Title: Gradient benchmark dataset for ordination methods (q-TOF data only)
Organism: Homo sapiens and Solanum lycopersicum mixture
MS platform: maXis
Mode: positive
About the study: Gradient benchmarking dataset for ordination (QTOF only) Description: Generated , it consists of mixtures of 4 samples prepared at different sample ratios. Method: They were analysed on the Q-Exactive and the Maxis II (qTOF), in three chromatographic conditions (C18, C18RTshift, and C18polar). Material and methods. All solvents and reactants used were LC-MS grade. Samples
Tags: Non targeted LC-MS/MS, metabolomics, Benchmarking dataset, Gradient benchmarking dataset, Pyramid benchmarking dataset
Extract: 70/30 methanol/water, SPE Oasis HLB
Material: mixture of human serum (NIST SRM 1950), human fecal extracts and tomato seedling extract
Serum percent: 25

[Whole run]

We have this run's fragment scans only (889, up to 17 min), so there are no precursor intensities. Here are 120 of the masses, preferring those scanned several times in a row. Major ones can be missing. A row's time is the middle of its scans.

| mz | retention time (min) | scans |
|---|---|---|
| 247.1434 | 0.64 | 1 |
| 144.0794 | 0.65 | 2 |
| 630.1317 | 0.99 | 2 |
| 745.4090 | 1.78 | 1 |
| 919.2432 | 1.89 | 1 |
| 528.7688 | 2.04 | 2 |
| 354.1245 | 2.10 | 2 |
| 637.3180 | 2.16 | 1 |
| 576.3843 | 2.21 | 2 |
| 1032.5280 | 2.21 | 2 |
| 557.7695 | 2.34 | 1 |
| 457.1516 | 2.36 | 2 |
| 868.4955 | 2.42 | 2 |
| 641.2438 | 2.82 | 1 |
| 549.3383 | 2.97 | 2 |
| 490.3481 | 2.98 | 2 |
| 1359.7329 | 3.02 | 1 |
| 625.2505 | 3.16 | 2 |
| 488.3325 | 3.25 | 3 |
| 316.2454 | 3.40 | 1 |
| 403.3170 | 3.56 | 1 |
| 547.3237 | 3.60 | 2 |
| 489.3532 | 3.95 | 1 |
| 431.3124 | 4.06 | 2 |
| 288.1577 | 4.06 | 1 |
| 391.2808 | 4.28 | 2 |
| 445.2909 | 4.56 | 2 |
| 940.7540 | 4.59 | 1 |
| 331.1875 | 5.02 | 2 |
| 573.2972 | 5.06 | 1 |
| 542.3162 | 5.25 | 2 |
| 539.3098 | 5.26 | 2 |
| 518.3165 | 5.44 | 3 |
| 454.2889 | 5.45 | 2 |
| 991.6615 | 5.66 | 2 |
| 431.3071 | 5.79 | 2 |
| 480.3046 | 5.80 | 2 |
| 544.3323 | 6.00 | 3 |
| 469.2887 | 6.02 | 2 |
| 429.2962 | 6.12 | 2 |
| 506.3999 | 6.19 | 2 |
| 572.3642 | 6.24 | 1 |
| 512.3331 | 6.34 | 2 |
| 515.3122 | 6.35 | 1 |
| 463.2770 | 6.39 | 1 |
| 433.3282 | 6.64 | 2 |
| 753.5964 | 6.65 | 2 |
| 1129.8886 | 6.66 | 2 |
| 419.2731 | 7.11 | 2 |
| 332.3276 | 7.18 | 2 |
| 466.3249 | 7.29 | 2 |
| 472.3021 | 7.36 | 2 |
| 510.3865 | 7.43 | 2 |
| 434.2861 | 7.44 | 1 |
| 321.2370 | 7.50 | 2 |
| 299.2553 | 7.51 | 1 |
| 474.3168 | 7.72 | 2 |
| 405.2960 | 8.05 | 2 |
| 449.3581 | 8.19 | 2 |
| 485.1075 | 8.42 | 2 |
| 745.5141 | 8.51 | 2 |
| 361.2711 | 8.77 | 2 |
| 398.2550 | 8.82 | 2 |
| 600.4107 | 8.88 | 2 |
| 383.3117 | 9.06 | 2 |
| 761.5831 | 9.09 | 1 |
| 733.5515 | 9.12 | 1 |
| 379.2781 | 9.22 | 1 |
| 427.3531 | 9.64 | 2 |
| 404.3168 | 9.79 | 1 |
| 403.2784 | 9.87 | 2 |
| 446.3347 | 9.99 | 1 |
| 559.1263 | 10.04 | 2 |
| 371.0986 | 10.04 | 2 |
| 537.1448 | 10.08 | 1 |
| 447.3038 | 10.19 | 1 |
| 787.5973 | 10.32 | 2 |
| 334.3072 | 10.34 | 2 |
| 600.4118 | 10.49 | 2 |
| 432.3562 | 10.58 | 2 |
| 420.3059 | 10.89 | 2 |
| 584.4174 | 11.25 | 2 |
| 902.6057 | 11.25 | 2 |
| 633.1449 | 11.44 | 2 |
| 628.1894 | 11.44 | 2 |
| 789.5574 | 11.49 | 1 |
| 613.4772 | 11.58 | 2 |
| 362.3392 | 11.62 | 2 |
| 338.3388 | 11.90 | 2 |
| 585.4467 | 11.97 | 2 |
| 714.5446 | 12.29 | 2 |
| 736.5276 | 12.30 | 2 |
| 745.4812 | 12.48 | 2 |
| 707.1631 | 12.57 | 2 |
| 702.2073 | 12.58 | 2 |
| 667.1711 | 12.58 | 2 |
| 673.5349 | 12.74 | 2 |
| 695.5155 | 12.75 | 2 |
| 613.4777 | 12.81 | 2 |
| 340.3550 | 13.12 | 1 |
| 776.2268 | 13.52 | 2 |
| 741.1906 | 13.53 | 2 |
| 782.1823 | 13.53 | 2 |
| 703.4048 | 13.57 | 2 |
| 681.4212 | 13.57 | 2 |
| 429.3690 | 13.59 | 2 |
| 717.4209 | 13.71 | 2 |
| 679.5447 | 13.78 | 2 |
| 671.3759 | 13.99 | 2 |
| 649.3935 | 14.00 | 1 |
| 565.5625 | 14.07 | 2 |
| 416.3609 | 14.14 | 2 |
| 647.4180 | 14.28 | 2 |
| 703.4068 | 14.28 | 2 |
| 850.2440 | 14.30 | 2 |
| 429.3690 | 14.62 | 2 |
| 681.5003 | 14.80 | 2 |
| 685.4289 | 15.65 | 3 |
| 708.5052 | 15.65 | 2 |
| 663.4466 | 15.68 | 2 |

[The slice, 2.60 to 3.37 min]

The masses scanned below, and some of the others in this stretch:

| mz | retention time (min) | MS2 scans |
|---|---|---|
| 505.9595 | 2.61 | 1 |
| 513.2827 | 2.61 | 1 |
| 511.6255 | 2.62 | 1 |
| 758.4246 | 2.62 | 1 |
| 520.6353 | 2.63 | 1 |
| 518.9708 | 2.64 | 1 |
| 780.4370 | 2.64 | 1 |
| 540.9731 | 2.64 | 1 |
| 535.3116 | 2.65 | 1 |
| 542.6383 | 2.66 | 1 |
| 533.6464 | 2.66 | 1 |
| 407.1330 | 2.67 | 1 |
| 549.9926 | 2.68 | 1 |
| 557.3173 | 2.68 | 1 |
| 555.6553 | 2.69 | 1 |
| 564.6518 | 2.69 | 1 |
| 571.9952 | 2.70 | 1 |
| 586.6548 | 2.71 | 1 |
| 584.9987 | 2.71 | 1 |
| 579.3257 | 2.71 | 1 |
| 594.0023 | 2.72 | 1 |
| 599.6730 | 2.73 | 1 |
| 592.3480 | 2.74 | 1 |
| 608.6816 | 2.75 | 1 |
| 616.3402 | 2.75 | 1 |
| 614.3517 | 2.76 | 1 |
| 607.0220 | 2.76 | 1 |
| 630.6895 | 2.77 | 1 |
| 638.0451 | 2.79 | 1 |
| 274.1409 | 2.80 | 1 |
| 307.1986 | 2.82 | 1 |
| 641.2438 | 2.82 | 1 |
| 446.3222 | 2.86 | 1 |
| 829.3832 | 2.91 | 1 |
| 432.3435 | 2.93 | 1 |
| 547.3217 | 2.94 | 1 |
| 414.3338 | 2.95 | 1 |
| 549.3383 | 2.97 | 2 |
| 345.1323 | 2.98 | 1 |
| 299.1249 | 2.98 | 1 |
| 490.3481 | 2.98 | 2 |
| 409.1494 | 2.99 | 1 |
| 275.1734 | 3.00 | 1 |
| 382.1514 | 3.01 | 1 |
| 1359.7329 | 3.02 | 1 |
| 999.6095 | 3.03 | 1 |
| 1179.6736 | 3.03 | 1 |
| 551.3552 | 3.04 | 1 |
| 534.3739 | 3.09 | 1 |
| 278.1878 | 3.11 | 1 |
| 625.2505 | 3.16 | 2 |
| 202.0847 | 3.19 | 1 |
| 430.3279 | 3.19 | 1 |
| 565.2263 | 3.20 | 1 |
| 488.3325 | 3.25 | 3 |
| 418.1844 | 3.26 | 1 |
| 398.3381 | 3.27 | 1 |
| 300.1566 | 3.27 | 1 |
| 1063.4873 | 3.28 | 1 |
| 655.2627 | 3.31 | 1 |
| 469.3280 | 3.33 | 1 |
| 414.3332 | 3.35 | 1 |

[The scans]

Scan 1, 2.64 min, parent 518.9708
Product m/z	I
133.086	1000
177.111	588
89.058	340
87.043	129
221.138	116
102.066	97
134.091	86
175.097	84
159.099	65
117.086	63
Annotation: By mass alone: 133.086 C6H13O3+, 87.043 C4H7O2+. Often a marker: 133.086 (polyethylene glycol unit); isomers are possible.

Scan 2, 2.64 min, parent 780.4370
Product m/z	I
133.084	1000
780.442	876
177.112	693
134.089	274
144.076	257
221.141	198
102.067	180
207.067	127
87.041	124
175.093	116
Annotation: By mass alone: 144.076 C5H10N3O2+.

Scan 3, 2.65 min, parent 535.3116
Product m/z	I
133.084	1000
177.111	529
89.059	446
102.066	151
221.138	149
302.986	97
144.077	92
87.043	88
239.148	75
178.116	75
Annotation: By mass alone: 102.066 C3H8N3O+, 87.043 C4H7O2+.

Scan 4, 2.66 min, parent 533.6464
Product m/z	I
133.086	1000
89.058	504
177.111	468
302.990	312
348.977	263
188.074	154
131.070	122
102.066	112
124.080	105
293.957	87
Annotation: By mass alone: 133.086 C6H13O3+, 131.070 C6H11O3+, 102.066 C3H8N3O+. Often a marker: 133.086 (polyethylene glycol unit); isomers are possible.

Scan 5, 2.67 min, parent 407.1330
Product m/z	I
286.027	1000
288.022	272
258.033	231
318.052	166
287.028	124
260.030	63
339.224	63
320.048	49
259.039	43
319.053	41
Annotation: Composition C20H24ClN2O5+; not identified further. Some main peaks are unassigned, so the spectrum may be mixed.

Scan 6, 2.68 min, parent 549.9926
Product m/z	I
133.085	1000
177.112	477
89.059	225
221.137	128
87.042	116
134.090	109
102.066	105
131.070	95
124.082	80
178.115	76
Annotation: By mass alone: 131.070 C6H11O3+, 89.059 C4H9O2+. Often a marker: 89.059 (polyethylene glycol unit); isomers are possible.

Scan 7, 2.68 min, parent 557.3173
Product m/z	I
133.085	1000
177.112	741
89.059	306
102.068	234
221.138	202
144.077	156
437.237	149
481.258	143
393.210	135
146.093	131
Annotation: By mass alone: 89.059 C4H9O2+. Often a marker: 89.059 (polyethylene glycol unit); isomers are possible.

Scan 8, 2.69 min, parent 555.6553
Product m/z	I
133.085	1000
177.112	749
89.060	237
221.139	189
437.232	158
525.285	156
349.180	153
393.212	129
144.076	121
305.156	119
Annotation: By mass alone: 144.076 C5H10N3O2+, 89.060 C4H9O2+. Often a marker: 89.060 (polyethylene glycol unit); isomers are possible.

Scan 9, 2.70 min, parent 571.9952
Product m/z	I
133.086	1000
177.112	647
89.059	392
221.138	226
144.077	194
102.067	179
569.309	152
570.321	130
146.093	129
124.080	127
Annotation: By mass alone: 133.086 C6H13O3+, 89.059 C4H9O2+. Often a marker: 133.086 (polyethylene glycol unit), 89.059 (polyethylene glycol unit); isomers are possible.

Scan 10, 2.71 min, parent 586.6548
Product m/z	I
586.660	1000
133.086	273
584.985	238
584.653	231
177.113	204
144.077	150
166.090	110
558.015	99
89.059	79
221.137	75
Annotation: By mass alone: 133.086 C6H13O3+, 89.059 C4H9O2+. Often a marker: 133.086 (polyethylene glycol unit), 89.059 (polyethylene glycol unit); isomers are possible.

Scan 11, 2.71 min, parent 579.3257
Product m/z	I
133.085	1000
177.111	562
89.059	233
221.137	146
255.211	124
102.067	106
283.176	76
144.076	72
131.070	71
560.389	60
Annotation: By mass alone: 144.076 C5H10N3O2+, 131.070 C6H11O3+, 89.059 C4H9O2+. Often a marker: 89.059 (polyethylene glycol unit); isomers are possible.

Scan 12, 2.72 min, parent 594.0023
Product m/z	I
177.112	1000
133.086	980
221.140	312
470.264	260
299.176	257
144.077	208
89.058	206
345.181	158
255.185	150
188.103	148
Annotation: By mass alone: 133.086 C6H13O3+. Often a marker: 133.086 (polyethylene glycol unit); isomers are possible.

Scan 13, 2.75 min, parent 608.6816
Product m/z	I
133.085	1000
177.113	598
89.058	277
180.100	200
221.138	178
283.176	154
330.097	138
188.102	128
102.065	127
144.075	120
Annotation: By mass alone: 102.065 C3H8N3O+.

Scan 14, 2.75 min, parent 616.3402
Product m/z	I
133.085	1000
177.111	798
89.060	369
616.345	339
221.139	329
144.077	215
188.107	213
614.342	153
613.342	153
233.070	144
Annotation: By mass alone: 89.060 C4H9O2+. Often a marker: 89.060 (polyethylene glycol unit); isomers are possible.

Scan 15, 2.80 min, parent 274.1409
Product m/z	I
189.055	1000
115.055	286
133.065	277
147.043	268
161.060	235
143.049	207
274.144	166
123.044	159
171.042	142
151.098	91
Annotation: Composition C16H20NO3+; not identified further. (p = 1.00).
Peak assignments: m/z 115.055 C9H7+; m/z 123.044 C7H7O2+; m/z 133.065 C9H9O+; m/z 143.049 C10H7O+; m/z 147.043 C9H7O2+; m/z 161.060 C10H9O2+; m/z 189.055 C11H9O3+ (loss of C5H11N); m/z 274.144 C16H20NO3+ precursor

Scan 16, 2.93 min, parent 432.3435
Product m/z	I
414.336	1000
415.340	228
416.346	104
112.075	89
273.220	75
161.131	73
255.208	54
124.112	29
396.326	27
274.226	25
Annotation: [M+H]+ of C27H45NO3; a weak lead is CC1CNC2C(C)C3C(CC4C5CCC6CC(O)CCC6(C)C5CCC43C)OC2(O)C1 or something close to it. (p = 0.51). Class: Steroids and steroid derivatives.
Candidates for C27H45NO3 [M+H]+, with the chance of each: CC1CNC2C(C)C3C(CC4C5CCC6CC(O)CCC6(C)C5CCC43C)OC2(O)C1: 0.19; CC1CNC2(CC1O)OC1CC3C4CCC5CC(O)CCC5(C)C4CCC3(C)C1C2C: 0.06; Peimine, CC1CCC2N(C1)CC1C3CC4C(CC(O)C5CC(O)CCC54C)C3CCC1C2(C)O: 0.03; not listed: 0.72
Peak assignments: m/z 112.075 C6H10NO+; m/z 161.131 C12H17+; m/z 273.220 C19H29O+; m/z 414.336 C27H44NO2+ (loss of H2O)

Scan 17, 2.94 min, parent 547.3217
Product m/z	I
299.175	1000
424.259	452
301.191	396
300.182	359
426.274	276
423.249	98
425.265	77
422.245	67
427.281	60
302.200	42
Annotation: Ion C32H43N4O4+, likely [M+H]+ of C32H42N4O4; structure open. (p = 0.73).
Peak assignments: m/z 299.175 C18H23N2O2+; m/z 300.182 C18H24N2O2+•; m/z 301.191 C18H25N2O2+; m/z 422.245 C30H32NO+; m/z 424.259 C25H34N3O3+; m/z 426.274 C25H36N3O3+

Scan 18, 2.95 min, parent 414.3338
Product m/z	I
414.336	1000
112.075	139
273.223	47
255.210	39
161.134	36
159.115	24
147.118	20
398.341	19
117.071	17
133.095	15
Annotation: Comes out with scan 16, and the two masses fit one molecule, C27H45NO3, as [M+H]+ there and [M+H-H2O]+ here. That would make the ion C27H44NO2+.

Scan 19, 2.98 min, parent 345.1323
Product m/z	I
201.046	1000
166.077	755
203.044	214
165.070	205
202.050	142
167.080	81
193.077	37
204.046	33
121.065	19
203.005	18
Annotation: [M+H]+ of C19H21ClN2O2; a weak lead is De(carboxymethoxy) cetirizine acetic acid, O=C(O)CN1CCN(C(c2ccccc2)c2ccc(Cl)cc2)CC1 or something close to it. (p = 0.53). Class: Benzene and substituted derivatives.
Candidates for C19H21ClN2O2 [M+H]+, with the chance of each: De(carboxymethoxy) cetirizine acetic acid, O=C(O)CN1CCN(C(c2ccccc2)c2ccc(Cl)cc2)CC1: 0.46; not listed: 0.54
Peak assignments: m/z 165.070 C13H9+; m/z 166.077 C13H10+•; m/z 201.046 C13H10Cl+

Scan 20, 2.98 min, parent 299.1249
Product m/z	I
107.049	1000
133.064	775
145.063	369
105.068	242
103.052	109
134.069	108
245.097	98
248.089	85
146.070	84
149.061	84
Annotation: [M+H]+ of C18H18O4, probably Enterolactone, O=C1OCC(Cc2cccc(O)c2)C1Cc1cccc(O)c1. (p = 0.85). Class: Furanoid lignans. A better scan would help confirm this.
Candidates for C18H18O4 [M+H]+, with the chance of each: Enterolactone, O=C1OCC(Cc2cccc(O)c2)C1Cc1cccc(O)c1: 0.85; not listed: 0.15
Peak assignments: m/z 107.049 C7H7O+ (piece *Cc1cccc(O)c1); m/z 133.064 C9H9O+

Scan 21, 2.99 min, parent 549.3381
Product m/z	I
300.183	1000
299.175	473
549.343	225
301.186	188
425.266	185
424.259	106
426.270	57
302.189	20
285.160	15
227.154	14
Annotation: Ion C32H45N4O4+, likely [M+H]+ of C32H44N4O4; structure open. (p = 0.88). Class: Tetrapyrroles and derivatives. A better scan would help confirm this.
Peak assignments: m/z 299.175 C18H23N2O2+; m/z 300.183 C18H24N2O2+•; m/z 424.259 C25H34N3O3+; m/z 425.266 C27H37O4+; m/z 549.343 C32H45N4O4+ precursor

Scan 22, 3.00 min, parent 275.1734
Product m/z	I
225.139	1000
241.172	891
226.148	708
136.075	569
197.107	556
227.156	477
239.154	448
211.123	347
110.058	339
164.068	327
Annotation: Likely calcium adduct ion: CaC13H28N2Na+. (p = 0.65)

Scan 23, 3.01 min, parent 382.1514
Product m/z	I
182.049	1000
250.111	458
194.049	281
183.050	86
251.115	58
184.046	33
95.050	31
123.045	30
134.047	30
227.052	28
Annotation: [M+H]+ of C16H23N5O4S; a weak lead is CSc1nc(NCC=C(C)C)c2ncn(C3OC(CO)C(O)C3O)c2n1 or something close to it. (p = 0.53). Class: Purine nucleosides.
Candidates for C16H23N5O4S [M+H]+, with the chance of each: CSc1nc(NCC=C(C)C)c2ncn(C3OC(CO)C(O)C3O)c2n1: 0.45; not listed: 0.55
Peak assignments: m/z 182.049 C6H8N5S+; m/z 194.049 C7H8N5S+; m/z 250.111 C11H16N5S+

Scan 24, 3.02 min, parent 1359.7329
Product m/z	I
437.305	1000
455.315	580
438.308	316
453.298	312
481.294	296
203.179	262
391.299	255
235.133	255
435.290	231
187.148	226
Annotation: Likely Coreanoside F1, CC1CCC2(C(=O)OC3OC(CO)C(O)C(O)C3O)CCC3(C)C(=CCC4C5(C)CC(O)C(O)C(C)(C(=O)OC6C(O)CC7(C)C(CCC8(C)C7CC=C7C9C(C(=O)OC%10OC(CO)C(O)C(O)C%10O)(CCC(C)C9(C)O)CCC78C)C6(CO)C(=O)O)C5CCC43C)C2C1(C)O or a close isomer (C72H110O24, [M+H]+). (p = 0.84).
Candidates for C72H110O24 [M+H]+, with the chance of each: Coreanoside F1, CC1CCC2(C(=O)OC3OC(CO)C(O)C(O)C3O)CCC3(C)C(=CCC4C5(C)CC(O)C(O)C(C)(C(=O)OC6C(O)CC7(C)C(CCC8(C)C7CC=C7C9C(C(=O)OC%10OC(CO)C(O)C(O)C%10O)(CCC(C)C9(C)O)CCC78C)C6(CO)C(=O)O)C5CCC43C)C2C1(C)O: 0.31; CC1(C)CCC2(C(=O)OC3OC(CO)C(O)C(O)C3O)CCC3(C)C(=CCC4C5(C)CC(O)C(O)C(C)(C(=O)OC6C(O)CC7(C)C(CCC8(C)C7CC=C7C9C(O)C(C)(C)CCC9(C(=O)OC9OC(CO)C(O)C(O)C9O)CCC78C)C6(CO)C(=O)O)C5CCC43C)C2C1O: 0.07; not listed: 0.62
Peak assignments: m/z 187.148 C14H19+; m/z 203.179 C15H23+; m/z 235.133 C14H19O3+; m/z 391.299 C28H39O+; m/z 435.290 C29H39O3+; m/z 437.305 C29H41O3+; m/z 453.298 C29H41O4+; m/z 455.315 C29H43O4+; m/z 481.294 C30H41O5+

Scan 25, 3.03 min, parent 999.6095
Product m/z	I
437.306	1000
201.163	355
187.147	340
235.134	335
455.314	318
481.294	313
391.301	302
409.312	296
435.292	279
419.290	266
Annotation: Not annotated.

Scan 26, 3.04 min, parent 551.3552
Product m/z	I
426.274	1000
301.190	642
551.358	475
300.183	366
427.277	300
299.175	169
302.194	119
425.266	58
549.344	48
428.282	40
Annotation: Ion formula probably C32H47N4O4+. (p = 0.50).
Peak assignments: m/z 299.175 C18H23N2O2+; m/z 300.183 C18H24N2O2+•; m/z 301.190 C18H25N2O2+; m/z 425.266 C27H37O4+; m/z 426.274 C25H36N3O3+; m/z 551.358 C32H47N4O4+ precursor

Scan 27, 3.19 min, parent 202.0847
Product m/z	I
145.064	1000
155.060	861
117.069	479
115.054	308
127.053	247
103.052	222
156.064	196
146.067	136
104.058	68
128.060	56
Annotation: Ion formula probably C12H12NO2+. This spectrum alone may not be enough to confirm it. (p = 0.63).
Peak assignments: m/z 115.054 C9H7+ (loss of C3H5NO2); m/z 117.069 C9H9+ (loss of C3H3NO2); m/z 145.064 C10H9O+ (loss of C2H3NO)

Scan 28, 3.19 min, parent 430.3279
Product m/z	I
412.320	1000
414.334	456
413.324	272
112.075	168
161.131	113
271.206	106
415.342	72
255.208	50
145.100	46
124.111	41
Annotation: Ion C27H44NO3+, likely [M+H]+ of C27H43NO3; structure open. (p = 0.84).
Peak assignments: m/z 112.075 C6H10NO+; m/z 124.111 C8H14N+; m/z 145.100 C11H13+; m/z 161.131 C12H17+; m/z 271.206 C19H27O+; m/z 412.320 C27H42NO2+ (loss of H2O)

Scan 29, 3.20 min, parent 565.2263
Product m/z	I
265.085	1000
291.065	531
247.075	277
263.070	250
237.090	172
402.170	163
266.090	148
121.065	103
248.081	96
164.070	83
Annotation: [M+H]+ of C34H32N2O6; a weak lead is O=C(C=Cc1ccc2c(c1)C(C(=O)NCCc1ccc(O)cc1)C(c1ccc(O)cc1)O2)NCCc1ccc(O)cc1 or something close to it. (p = 0.53). Class: 2-arylbenzofuran flavonoids.
Candidates for C34H32N2O6 [M+H]+, with the chance of each: O=C(C=Cc1ccc2c(c1)C(C(=O)NCCc1ccc(O)cc1)C(c1ccc(O)cc1)O2)NCCc1ccc(O)cc1: 0.44; not listed: 0.56
Peak assignments: m/z 121.065 C8H9O+; m/z 164.070 C9H10NO2+; m/z 237.090 C16H13O2+; m/z 247.075 C17H11O2+; m/z 263.070 C17H11O3+; m/z 265.085 C17H13O3+; m/z 291.065 C18H11O4+; m/z 402.170 C25H24NO4+

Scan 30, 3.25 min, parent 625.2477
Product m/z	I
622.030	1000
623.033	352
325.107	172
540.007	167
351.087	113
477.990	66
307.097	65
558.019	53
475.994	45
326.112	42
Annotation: Composition C36H37N2O8+; not identified further. Some main peaks are unassigned, so the spectrum may be mixed.

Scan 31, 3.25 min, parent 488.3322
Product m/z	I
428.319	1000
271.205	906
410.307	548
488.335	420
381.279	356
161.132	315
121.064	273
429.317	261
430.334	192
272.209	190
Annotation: Composition C29H46NO5+; not identified further. A better scan would help confirm this.

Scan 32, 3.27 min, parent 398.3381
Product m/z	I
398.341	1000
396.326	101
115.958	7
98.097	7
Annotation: Composition C27H44NO+; not identified further.

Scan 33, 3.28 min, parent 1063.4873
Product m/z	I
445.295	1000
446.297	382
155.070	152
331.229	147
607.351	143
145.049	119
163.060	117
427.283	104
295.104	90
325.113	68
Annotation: Ion C50H79O24+, likely [M+H]+ of C50H78O24; structure open. (p = 0.94). Class: Steroids and steroid derivatives.
Peak assignments: m/z 145.049 C6H9O4+; m/z 155.070 C8H11O3+; m/z 163.060 C6H11O5+; m/z 325.113 C12H21O10+; m/z 427.283 C27H39O4+; m/z 445.295 C27H41O5+; m/z 607.351 C26H55O15+

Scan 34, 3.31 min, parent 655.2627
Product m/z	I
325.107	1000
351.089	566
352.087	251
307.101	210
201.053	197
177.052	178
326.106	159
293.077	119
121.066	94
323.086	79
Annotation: Ion C37H39N2O9+, likely [M+H]+ of C37H38N2O9; structure open. (p = 0.95). Class: 2-arylbenzofuran flavonoids.
Candidates for C37H38N2O9 [M+H]+, with the chance of each: COc1cc(CCNC(=O)C=Cc2cc(OC)c3c(c2)C(C(=O)NCCc2ccc(O)cc2)C(c2ccc(O)c(OC)c2)O3)ccc1O (in silico): 0.16; COc1cc(C2Oc3c(OC)cc(C=CC(=O)NCCCc4ccc(O)cc4)cc3C2C(=O)NCC(O)c2ccc(O)cc2)ccc1O (in silico): 0.03; not listed: 0.81
Peak assignments: m/z 293.077 C13H13N2O6+; m/z 307.101 C12H19O9+; m/z 323.086 C14H15N2O7+; m/z 325.107 C19H17O5+; m/z 326.106 C26H14+•

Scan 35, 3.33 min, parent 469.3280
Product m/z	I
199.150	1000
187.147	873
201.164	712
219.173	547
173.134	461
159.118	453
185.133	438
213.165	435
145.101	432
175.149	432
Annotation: Composition C30H45O4+; not identified further. A better scan would help confirm this.

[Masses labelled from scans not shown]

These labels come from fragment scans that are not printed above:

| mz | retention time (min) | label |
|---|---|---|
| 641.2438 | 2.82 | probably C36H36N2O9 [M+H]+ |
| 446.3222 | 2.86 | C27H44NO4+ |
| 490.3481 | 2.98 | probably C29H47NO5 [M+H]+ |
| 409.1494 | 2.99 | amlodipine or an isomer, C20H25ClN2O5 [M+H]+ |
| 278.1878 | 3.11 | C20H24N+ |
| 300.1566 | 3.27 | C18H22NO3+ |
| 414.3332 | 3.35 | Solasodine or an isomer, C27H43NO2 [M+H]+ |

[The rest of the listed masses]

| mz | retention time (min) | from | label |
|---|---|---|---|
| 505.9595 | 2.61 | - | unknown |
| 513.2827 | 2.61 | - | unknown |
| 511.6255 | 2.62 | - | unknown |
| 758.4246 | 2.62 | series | probably a PEG-type polymer or detergent, in a series with steps of C2H4O |
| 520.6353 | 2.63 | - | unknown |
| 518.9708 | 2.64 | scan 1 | unknown |
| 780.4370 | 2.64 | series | probably a PEG-type polymer or detergent, in a series with steps of C2H4O |
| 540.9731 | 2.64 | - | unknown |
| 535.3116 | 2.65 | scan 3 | unknown |
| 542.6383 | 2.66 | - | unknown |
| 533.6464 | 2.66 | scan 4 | unknown |
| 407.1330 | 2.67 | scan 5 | probably C20H24ClN2O5+ (the spectrum may be mixed) |
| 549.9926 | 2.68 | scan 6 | unknown |
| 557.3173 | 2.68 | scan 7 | unknown |
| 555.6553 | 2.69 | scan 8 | unknown |
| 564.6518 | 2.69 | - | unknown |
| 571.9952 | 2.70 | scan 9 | unknown |
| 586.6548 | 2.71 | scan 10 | unknown |
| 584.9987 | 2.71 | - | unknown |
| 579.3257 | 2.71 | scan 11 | unknown |
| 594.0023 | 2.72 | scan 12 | unknown |
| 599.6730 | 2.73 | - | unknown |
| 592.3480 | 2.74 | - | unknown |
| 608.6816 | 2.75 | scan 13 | unknown |
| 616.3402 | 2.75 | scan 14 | unknown |
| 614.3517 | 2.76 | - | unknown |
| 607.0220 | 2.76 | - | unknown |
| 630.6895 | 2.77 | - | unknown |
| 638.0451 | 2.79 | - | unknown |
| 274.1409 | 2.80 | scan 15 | C16H20NO3+ |
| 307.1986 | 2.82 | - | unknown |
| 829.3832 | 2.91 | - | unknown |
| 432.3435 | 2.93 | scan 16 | tentatively CC1CNC2C(C)C3C(CC4C5CCC6CC(O)CCC6(C)C5CCC43C)OC2(O)C1 or an isomer, C27H45NO3 [M+H]+ |
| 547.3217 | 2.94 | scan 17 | probably C32H42N4O4 [M+H]+ |
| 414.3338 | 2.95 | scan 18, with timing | probably [M+H-H2O]+ of the molecule that gives 432.3435 (C27H45NO3) |
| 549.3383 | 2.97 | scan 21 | probably C32H44N4O4 [M+H]+ |
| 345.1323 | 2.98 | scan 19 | tentatively De(carboxymethoxy) cetirizine acetic acid or an isomer, C19H21ClN2O2 [M+H]+ |
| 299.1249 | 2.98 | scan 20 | likely Enterolactone, C18H18O4 [M+H]+ |
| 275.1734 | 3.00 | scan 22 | probably a calcium adduct ion |
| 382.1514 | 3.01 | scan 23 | tentatively CSc1nc(NCC=C(C)C)c2ncn(C3OC(CO)C(O)C3O)c2n1 or an isomer, C16H23N5O4S [M+H]+ |
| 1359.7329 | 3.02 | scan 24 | likely Coreanoside F1 or an isomer, C72H110O24 [M+H]+ |
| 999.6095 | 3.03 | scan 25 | unknown |
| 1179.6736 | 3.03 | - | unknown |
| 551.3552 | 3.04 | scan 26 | tentatively C32H47N4O4+ |
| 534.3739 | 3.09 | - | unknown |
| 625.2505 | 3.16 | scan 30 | probably C36H37N2O8+ (the spectrum may be mixed) |
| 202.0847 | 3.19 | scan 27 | tentatively C12H12NO2+ |
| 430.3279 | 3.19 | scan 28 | probably C27H43NO3 [M+H]+ |
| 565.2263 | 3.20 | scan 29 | tentatively O=C(C=Cc1ccc2c(c1)C(C(=O)NCCc1ccc(O)cc1)C(c1ccc(O)cc1)O2)NCCc1ccc(O)cc1 or an isomer, C34H32N2O6 [M+H]+ |
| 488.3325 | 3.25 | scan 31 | probably C29H46NO5+ |
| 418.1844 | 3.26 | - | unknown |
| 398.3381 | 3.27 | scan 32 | probably C27H44NO+ |
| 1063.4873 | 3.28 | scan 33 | probably C50H78O24 [M+H]+ |
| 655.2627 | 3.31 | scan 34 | probably C37H38N2O9 [M+H]+ |
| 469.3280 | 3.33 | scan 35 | probably C30H45O4+ |

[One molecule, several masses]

- At 2.93 min, 2 masses probably come from one molecule, tentatively CC1CNC2C(C)C3C(CC4C5CCC6CC(O)CCC6(C)C5CCC43C)OC2(O)C1 or an isomer (C27H45NO3): 432.3435 [M+H]+ and 414.3338 [M+H-H2O]+.